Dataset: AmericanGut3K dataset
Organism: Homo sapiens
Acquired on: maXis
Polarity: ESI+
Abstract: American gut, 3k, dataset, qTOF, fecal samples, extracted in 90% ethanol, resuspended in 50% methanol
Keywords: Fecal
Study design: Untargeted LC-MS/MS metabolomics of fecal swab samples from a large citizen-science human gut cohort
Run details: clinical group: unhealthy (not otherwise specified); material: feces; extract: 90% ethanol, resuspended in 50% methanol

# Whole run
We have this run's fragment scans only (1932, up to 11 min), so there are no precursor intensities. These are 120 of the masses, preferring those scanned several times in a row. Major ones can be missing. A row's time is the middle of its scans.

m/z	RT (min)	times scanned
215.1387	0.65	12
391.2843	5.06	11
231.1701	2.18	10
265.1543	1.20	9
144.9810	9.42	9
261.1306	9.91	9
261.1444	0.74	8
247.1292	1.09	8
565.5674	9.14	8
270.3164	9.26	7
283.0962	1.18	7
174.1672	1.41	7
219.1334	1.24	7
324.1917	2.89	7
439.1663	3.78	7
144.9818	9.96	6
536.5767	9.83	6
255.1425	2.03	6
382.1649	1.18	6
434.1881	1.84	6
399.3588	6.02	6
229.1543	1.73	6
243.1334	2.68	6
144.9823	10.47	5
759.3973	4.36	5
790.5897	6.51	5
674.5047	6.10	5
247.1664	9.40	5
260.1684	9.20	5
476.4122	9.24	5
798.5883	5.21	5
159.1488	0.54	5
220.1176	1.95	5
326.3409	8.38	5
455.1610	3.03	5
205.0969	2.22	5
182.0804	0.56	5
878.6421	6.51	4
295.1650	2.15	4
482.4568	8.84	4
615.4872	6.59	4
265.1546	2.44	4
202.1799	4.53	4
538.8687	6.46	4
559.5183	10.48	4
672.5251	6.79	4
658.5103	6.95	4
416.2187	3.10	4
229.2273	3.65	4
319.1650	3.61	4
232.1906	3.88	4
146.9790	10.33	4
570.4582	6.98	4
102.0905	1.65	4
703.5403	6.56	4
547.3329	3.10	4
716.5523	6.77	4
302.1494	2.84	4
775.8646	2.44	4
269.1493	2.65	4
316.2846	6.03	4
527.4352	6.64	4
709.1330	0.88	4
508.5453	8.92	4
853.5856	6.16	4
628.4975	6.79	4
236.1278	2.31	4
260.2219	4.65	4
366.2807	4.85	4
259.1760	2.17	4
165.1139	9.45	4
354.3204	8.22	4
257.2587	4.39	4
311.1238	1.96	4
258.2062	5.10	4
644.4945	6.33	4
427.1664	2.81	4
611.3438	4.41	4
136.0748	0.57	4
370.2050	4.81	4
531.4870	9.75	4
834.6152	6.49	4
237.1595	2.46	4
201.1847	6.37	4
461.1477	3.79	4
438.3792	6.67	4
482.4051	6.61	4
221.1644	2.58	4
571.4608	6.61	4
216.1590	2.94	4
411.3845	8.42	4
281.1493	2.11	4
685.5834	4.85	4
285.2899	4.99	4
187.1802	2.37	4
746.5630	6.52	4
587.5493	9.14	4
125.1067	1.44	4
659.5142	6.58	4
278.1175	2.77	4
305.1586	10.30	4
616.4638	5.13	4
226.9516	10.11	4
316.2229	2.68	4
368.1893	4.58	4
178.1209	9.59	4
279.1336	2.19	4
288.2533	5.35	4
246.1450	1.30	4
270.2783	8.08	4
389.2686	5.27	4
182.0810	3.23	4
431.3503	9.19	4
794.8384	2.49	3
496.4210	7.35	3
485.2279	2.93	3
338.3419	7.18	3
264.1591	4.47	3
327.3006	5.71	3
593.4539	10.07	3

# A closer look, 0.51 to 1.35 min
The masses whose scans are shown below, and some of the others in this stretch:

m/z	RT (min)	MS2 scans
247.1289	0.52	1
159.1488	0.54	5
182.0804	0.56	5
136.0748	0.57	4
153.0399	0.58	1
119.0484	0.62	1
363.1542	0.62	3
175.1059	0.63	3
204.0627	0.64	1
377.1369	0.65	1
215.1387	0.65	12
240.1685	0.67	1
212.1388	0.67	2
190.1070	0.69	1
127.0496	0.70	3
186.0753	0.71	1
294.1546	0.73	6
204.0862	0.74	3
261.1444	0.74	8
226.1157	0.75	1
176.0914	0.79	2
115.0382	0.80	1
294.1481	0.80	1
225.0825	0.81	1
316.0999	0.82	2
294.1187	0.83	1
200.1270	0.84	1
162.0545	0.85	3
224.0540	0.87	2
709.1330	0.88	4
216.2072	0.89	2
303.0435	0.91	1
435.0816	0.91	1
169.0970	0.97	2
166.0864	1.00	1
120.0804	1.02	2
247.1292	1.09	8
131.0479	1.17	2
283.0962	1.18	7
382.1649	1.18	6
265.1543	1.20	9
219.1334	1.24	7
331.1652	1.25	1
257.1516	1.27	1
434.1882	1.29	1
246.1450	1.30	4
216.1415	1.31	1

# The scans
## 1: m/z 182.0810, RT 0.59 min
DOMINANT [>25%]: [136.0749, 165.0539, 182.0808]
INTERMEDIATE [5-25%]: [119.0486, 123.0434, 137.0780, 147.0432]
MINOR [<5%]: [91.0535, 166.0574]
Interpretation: [M+H]+, C9H11NO3, NC(Cc1ccc(O)cc1)C(=O)O, Tyrosine [level 2] A positional isomer or stereoisomer could give the same spectrum. Compound class: Carboxylic acids and derivatives.
Peak formulas, by exact mass:
  m/z 119.0486 C8H7O+ (loss of CH5NO2)
  m/z 123.0434 C7H7O2+ (loss of C2H5NO)
  m/z 136.0749 C8H10NO+ (loss of CH2O2)
  m/z 147.0432 C9H7O2+ (loss of H2O + NH3)
  m/z 165.0539 C9H9O3+ (loss of NH3)
  m/z 182.0808 C9H12NO3+ precursor

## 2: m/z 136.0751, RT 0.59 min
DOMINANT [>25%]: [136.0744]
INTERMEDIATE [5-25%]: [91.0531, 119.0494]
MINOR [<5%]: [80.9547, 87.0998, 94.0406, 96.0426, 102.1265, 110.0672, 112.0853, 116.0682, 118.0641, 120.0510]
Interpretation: The ion is C8H10NO+. Possibly formed in the source. Confidence 1.00.
Peak formulas, by exact mass:
  m/z 91.0531 C7H7+ (loss of CH3NO)
  m/z 118.0641 C8H8N+ (loss of H2O)
  m/z 119.0494 C8H7O+ (loss of NH3)
  m/z 136.0744 C8H10NO+ precursor

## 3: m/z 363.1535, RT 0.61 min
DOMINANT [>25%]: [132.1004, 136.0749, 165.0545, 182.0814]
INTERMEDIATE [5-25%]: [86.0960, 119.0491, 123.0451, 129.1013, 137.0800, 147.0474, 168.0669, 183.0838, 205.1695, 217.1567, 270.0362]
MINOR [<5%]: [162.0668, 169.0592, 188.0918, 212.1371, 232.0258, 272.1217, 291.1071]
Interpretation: Appears at about the same time as scan 1, and together they fit one molecule, C9H11NO3, as [M+H]+ there and [2M+H]+ here. That would make the ion C18H23N2O6+.
Peak formulas, by exact mass:
  m/z 86.0960 C5H12N+
  m/z 119.0491 C8H7O+
  m/z 129.1013 C6H13N2O+
  m/z 136.0749 C8H10NO+
  m/z 165.0545 C9H9O3+
  m/z 182.0814 C9H12NO3+
  m/z 188.0918 C8H14NO4+
  m/z 217.1567 C15H21O+

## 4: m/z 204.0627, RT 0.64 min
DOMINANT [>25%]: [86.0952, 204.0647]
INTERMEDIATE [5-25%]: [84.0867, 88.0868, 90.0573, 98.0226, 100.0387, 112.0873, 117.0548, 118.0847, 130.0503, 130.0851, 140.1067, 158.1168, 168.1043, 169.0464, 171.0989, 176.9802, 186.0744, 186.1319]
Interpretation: Elutes with scan 1, and together they fit one molecule, C9H11NO3, as [M+H]+ there and [M+Na]+ here. The ion is then C9H11NNaO3+.

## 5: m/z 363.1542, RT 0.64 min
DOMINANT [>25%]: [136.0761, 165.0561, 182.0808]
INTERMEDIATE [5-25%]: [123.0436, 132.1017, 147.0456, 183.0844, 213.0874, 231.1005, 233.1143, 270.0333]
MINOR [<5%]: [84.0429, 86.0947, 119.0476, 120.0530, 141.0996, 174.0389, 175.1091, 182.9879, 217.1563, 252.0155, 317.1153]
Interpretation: Comes out with scan 1, and the two masses fit one molecule, C9H11NO3, as [M+H]+ there and [2M+H]+ here. That would make the ion C18H23N2O6+.
Peak formulas, by exact mass:
  m/z 123.0436 C7H7O2+
  m/z 132.1017 C6H14NO2+
  m/z 136.0761 C8H10NO+
  m/z 165.0561 C12H7N+•
  m/z 182.0808 C9H12NO3+
  m/z 213.0874 C9H13N2O4+
  m/z 231.1005 C14H15O3+

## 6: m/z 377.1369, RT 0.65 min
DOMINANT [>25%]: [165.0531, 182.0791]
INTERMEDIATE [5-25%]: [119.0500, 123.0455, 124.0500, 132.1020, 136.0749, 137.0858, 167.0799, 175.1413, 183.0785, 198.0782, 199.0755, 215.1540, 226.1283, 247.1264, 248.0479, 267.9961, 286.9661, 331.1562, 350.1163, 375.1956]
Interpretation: Small ions: 132.1020 C6H14NO2+. No confident formula. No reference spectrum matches.

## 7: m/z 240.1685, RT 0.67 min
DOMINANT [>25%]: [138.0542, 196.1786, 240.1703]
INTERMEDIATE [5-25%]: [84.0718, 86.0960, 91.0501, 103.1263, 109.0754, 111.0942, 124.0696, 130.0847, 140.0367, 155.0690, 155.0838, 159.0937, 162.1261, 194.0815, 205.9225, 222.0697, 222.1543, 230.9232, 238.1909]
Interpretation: Losses from the precursor: CO2 to 196.1786. Small ions: 109.0754 C6H9N2+, 86.0960 C5H12N+. Possible markers: 86.0960 (leucine or isoleucine immonium). No confident formula. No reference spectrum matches.

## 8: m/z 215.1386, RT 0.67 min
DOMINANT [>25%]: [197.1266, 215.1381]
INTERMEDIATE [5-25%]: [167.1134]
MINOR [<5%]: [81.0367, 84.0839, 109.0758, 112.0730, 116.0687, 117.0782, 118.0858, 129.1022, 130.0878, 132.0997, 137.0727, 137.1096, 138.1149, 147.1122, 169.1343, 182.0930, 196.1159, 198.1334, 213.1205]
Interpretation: Likely formula C10H18N2O3 ([M+H]+, ion C10H19N2O3+). Confidence 0.90.
Possible structures for C10H18N2O3 [M+H]+ (probability):
  Dethiobiotin, CC1NC(=O)NC1CCCCCC(=O)O 0.35
  not listed 0.65
Peak formulas, by exact mass:
  m/z 109.0758 C6H9N2+
  m/z 129.1022 C6H13N2O+ (loss of C4H6O2)
  m/z 147.1122 C6H15N2O2+ (loss of C4H4O)
  m/z 197.1266 C10H17N2O2+ (loss of H2O)
  m/z 215.1381 C10H19N2O3+ precursor

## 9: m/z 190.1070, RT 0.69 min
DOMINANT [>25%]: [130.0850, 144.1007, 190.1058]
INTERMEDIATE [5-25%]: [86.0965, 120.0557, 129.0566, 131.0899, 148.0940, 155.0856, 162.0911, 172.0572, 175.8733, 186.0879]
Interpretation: The ion is C8H16NO4+. Confidence 0.99. Likely class: Carboxylic acids and derivatives.
Peak formulas, by exact mass:
  m/z 86.0965 C5H12N+
  m/z 130.0850 C6H12NO2+ (loss of C2H4O2)
  m/z 144.1007 C7H14NO2+ (loss of CH2O2)
  m/z 190.1058 C8H16NO4+ precursor

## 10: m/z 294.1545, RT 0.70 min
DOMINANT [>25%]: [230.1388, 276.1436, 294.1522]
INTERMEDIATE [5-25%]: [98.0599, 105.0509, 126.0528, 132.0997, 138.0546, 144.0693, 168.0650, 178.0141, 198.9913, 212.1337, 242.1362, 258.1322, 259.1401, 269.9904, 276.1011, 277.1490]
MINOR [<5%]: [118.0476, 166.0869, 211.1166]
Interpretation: The ion is C12H24NO7+. Confidence 0.95.
Peak formulas, by exact mass:
  m/z 98.0599 C5H8NO+
  m/z 138.0546 C7H8NO2+
  m/z 211.1166 C8H19O6+ (loss of C4H5NO)
  m/z 230.1388 C11H20NO4+ (loss of CH2O2 + H2O)
  m/z 258.1322 C12H20NO5+ (loss of 2 H2O)
  m/z 276.1436 C12H22NO6+ (loss of H2O)
  m/z 294.1522 C12H24NO7+ precursor

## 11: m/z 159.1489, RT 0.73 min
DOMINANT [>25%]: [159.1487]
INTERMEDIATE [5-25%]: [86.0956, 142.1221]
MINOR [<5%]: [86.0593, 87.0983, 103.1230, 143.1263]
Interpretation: [M+H]+ of C8H18N2O: C3:0 Cadaverine, CCC(=O)NCCCCCN. Confidence 0.98. Likely class: Carboxylic acids and derivatives.
Possible structures for C8H18N2O [M+H]+ (probability):
  C3:0 Cadaverine, CCC(=O)NCCCCCN 0.98
  not listed 0.02
Peak formulas, by exact mass:
  m/z 86.0593 C4H8NO+ (loss of C4H11N)
  m/z 86.0956 C5H12N+ (loss of C3H7NO)
  m/z 103.1230 C5H15N2+ (loss of C3H4O)
  m/z 142.1221 C8H16NO+ (loss of NH3)
  m/z 159.1487 C8H19N2O+ precursor

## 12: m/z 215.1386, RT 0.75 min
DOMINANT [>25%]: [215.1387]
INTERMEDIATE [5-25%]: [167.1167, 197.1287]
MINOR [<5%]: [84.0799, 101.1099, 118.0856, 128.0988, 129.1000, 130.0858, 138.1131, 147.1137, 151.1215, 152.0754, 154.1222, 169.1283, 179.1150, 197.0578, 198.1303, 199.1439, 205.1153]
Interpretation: Likely formula C10H18N2O3 ([M+H]+, ion C10H19N2O3+). Confidence 0.97.
Peak formulas, by exact mass:
  m/z 84.0799 C5H10N+
  m/z 130.0858 C6H12NO2+ (loss of C4H7NO)
  m/z 151.1215 C9H15N2+ (loss of CH2O2 + H2O)
  m/z 167.1167 C9H15N2O+ (loss of CH4O2)
  m/z 197.1287 C10H17N2O2+ (loss of H2O)
  m/z 215.1387 C10H19N2O3+ precursor

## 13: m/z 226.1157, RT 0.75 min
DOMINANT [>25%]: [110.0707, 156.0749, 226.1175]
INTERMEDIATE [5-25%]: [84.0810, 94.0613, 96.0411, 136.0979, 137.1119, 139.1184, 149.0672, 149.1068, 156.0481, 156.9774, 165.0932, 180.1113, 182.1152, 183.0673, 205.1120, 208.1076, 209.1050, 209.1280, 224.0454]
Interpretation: Small ions: 84.0810 C5H10N+. Possible markers: 84.0810 (lysine or pipecolate immonium). No confident formula. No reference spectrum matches.

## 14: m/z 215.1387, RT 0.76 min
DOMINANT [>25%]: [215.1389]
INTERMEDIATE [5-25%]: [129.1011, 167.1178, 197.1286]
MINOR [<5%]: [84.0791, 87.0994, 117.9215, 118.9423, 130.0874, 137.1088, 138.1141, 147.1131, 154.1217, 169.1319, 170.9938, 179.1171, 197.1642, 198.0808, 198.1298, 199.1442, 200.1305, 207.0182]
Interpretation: Likely formula C10H18N2O3 ([M+H]+, ion C10H19N2O3+). Confidence 0.95.
Peak formulas, by exact mass:
  m/z 129.1011 C6H13N2O+ (loss of C4H6O2)
  m/z 147.1131 C6H15N2O2+ (loss of C4H4O)
  m/z 154.1217 C9H16NO+ (loss of CH3NO2)
  m/z 167.1178 C9H15N2O+ (loss of CH4O2)
  m/z 179.1171 C10H15N2O+ (loss of 2 H2O)
  m/z 197.1286 C10H17N2O2+ (loss of H2O)
  m/z 215.1389 C10H19N2O3+ precursor

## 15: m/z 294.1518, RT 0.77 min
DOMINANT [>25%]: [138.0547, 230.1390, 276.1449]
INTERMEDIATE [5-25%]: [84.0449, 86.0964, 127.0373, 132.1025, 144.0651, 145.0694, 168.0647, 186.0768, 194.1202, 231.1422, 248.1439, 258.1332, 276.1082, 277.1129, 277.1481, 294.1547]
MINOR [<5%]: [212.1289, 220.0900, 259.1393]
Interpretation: Best ion formula, uncertain: C12H24NO7+. Confidence 0.79.
Peak formulas, by exact mass:
  m/z 84.0449 C4H6NO+
  m/z 86.0964 C5H12N+
  m/z 138.0547 C7H8NO2+
  m/z 144.0651 C6H10NO3+
  m/z 230.1390 C11H20NO4+ (loss of CH2O2 + H2O)
  m/z 258.1332 C12H20NO5+ (loss of 2 H2O)
  m/z 276.1449 C12H22NO6+ (loss of H2O)
  m/z 294.1547 C12H24NO7+ precursor

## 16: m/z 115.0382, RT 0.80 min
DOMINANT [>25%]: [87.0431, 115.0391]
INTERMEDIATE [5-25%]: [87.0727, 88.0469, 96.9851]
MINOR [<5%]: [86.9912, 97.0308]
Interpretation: Best ion formula, uncertain: C5H7O3+. Possibly formed in the source. Confidence 0.74.
Peak formulas, by exact mass:
  m/z 87.0431 C4H7O2+ (loss of CO)
  m/z 115.0391 C5H7O3+ precursor

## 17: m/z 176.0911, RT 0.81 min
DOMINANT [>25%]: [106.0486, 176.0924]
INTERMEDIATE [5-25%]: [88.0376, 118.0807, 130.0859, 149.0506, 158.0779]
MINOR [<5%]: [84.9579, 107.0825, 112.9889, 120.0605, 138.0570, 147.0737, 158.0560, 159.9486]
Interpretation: Likely formula C7H13NO4 ([M+H]+, ion C7H14NO4+). Confidence 0.98.
Peak formulas, by exact mass:
  m/z 106.0486 C3H8NO3+ (loss of C4H6O)
  m/z 130.0859 C6H12NO2+ (loss of CH2O2)
  m/z 176.0924 C7H14NO4+ precursor

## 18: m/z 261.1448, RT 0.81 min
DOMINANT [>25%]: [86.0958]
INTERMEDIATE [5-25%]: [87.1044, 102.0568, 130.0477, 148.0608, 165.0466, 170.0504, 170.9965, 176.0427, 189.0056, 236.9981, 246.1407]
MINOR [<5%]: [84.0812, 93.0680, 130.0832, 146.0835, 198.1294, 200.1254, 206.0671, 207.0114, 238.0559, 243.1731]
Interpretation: Likely formula C11H20N2O5 ([M+H]+, ion C11H21N2O5+). Confidence 0.91. Likely class: Carboxylic acids and derivatives.
Peak formulas, by exact mass:
  m/z 84.0812 C5H10N+
  m/z 86.0958 C5H12N+
  m/z 148.0608 C5H10NO4+

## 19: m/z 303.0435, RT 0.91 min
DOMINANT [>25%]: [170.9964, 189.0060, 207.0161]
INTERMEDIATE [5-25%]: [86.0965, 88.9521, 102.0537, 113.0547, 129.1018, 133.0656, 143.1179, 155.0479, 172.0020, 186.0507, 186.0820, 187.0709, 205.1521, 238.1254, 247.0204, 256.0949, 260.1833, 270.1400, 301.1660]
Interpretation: Small ions: 102.0537 C4H8NO2+, 86.0965 C5H12N+. Possible markers: 86.0965 (leucine or isoleucine immonium). No confident formula. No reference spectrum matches.

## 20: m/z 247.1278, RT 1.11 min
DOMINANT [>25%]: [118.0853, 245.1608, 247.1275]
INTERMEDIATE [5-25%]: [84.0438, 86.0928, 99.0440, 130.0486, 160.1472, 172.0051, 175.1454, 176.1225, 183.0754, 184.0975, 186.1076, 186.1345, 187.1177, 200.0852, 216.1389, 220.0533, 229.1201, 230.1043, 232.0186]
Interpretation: Likely formula C10H18N2O5 ([M+H]+, ion C10H19N2O5+). Confidence 0.93. Likely class: Carboxylic acids and derivatives.
Possible structures for C10H18N2O5 [M+H]+ (probability):
  gamma-glutamylvaline, CC(C)C(NC(=O)CCC(N)C(=O)O)C(=O)O 0.38
  2-amino-5-[[(1S)-1-carboxybutyl]amino]-5-oxopentanoic acid, CCCC(NC(=O)CCC(N)C(=O)O)C(=O)O 0.20
  not listed 0.42
Peak formulas, by exact mass:
  m/z 84.0438 C4H6NO+
  m/z 99.0440 C5H7O2+
  m/z 118.0853 C5H12NO2+
  m/z 130.0486 C5H8NO3+
  m/z 183.0754 C8H11N2O3+
  m/z 247.1275 C10H19N2O5+ precursor

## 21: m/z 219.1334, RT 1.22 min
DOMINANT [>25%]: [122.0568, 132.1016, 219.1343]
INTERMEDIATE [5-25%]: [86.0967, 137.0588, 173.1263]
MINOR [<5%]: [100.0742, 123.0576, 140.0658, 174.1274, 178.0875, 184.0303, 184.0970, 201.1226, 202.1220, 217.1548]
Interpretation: Likely formula C9H18N2O4 ([M+H]+, ion C9H19N2O4+). Confidence 0.95. Likely class: Carboxylic acids and derivatives.
Possible structures for C9H18N2O4 [M+H]+ (probability):
  Serylleucine, CC(C)CC(NC(=O)C(N)CO)C(=O)O 0.17
  not listed 0.83
Peak formulas, by exact mass:
  m/z 86.0967 C5H12N+
  m/z 132.1016 C6H14NO2+ (loss of C3H5NO2)
  m/z 137.0588 C8H9O2+
  m/z 201.1226 C9H17N2O3+ (loss of H2O)
  m/z 219.1343 C9H19N2O4+ precursor

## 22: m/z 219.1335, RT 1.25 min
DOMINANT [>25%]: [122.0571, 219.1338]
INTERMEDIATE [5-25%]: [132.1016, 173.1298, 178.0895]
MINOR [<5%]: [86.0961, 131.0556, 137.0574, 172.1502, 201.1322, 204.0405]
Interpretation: Likely formula C9H18N2O4 ([M+H]+, ion C9H19N2O4+). Confidence 0.92. Likely class: Carboxylic acids and derivatives. A better scan would help confirm this.
Possible structures for C9H18N2O4 [M+H]+ (probability):
  Serylleucine, CC(C)CC(NC(=O)C(N)CO)C(=O)O 0.33
  Ser-Ile, CCC(C)C(NC(=O)C(N)CO)C(=O)O 0.04
  not listed 0.63
Peak formulas, by exact mass:
  m/z 86.0961 C5H12N+
  m/z 132.1016 C6H14NO2+ (loss of C3H5NO2)
  m/z 219.1338 C9H19N2O4+ precursor

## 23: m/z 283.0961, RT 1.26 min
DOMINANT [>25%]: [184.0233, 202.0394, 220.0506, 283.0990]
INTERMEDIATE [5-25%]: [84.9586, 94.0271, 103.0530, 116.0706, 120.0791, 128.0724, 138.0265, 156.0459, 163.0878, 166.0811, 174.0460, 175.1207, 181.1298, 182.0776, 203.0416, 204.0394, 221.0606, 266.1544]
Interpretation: Probably not a sample metabolite as such: calcium adduct ion, CaC11H19N2O4+. A better scan would help confirm this. Confidence 0.75.

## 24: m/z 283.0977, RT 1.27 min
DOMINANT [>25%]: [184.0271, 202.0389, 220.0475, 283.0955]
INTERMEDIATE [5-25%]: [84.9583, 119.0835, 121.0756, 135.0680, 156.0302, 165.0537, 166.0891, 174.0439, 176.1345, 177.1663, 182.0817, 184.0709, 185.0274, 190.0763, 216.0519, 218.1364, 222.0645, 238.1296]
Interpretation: Probably not a sample metabolite as such: calcium adduct ion, CaC11H19N2O4+. A better scan would help confirm this. Confidence 0.74.

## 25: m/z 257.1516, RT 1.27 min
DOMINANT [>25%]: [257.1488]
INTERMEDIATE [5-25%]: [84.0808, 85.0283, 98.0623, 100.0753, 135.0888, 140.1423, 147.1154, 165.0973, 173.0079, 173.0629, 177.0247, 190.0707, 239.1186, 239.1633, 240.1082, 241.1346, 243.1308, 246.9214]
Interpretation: Small ions: 140.1423 C9H18N+, 85.0283 C4H5O2+, 84.0808 C5H10N+. Possible markers: 84.0808 (lysine or pipecolate immonium). No confident formula. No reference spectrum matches.

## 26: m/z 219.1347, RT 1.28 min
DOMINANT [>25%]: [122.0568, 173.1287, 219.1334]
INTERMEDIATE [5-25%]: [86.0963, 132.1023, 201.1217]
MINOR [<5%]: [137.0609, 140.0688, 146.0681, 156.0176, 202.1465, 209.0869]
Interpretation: Likely formula C9H18N2O4 ([M+H]+, ion C9H19N2O4+). Confidence 0.96. Likely class: Carboxylic acids and derivatives.
Possible structures for C9H18N2O4 [M+H]+ (probability):
  Serylleucine, CC(C)CC(NC(=O)C(N)CO)C(=O)O 0.17
  not listed 0.83
Peak formulas, by exact mass:
  m/z 86.0963 C5H12N+
  m/z 132.1023 C6H14NO2+ (loss of C3H5NO2)
  m/z 173.1287 C8H17N2O2+ (loss of CH2O2)
  m/z 201.1217 C9H17N2O3+ (loss of H2O)
  m/z 219.1334 C9H19N2O4+ precursor

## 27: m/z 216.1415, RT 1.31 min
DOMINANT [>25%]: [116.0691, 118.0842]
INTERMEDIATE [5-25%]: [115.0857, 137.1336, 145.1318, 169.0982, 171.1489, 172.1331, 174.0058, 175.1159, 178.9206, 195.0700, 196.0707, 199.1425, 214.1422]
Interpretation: No confident formula. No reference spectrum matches.

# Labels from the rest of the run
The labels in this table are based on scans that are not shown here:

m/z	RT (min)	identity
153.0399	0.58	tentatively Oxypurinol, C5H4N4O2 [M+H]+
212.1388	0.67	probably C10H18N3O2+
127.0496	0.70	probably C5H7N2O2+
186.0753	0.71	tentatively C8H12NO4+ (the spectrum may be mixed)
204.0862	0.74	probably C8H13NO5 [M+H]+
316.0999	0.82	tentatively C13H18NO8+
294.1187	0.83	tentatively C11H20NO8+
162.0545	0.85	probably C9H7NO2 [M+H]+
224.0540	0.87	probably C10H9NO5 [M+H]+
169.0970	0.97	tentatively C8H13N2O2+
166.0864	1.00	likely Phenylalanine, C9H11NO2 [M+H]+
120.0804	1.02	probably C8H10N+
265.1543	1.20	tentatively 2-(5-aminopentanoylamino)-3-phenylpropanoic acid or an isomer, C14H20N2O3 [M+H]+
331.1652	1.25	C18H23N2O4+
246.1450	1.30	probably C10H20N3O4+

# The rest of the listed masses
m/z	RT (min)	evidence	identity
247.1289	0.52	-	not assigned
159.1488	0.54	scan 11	C3:0 Cadaverine, C8H18N2O [M+H]+
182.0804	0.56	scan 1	putatively Tyrosine, C9H11NO3 [M+H]+
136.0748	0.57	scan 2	C8H10NO+
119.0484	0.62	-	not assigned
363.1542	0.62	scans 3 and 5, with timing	probably [2M+H]+ of the molecule that gives 182.0804 (putatively Tyrosine)
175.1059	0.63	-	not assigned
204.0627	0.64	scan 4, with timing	probably [M+Na]+ of the molecule that gives 182.0804 (putatively Tyrosine)
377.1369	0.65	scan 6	not assigned
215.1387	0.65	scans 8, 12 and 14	probably C10H18N2O3 [M+H]+
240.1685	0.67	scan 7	not assigned
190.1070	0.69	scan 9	C8H16NO4+
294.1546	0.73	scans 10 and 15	C12H24NO7+
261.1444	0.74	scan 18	probably C11H20N2O5 [M+H]+
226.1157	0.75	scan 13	not assigned
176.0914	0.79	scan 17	probably C7H13NO4 [M+H]+
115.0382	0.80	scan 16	tentatively C5H7O3+
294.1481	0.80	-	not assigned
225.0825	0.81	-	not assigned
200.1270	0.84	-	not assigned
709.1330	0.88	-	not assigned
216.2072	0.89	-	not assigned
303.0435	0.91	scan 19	not assigned
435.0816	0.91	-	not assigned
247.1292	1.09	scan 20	probably C10H18N2O5 [M+H]+
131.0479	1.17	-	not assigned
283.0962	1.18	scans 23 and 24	probably a calcium adduct ion
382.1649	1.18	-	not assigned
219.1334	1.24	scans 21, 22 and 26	probably C9H18N2O4 [M+H]+
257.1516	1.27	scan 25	not assigned
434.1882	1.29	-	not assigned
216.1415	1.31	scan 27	not assigned

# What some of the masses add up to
- At 0.56 min, 3 masses probably come from one molecule, putatively Tyrosine (C9H11NO3): 182.0804 [M+H]+, 204.0627 [M+Na]+ and 363.1542 [2M+H]+.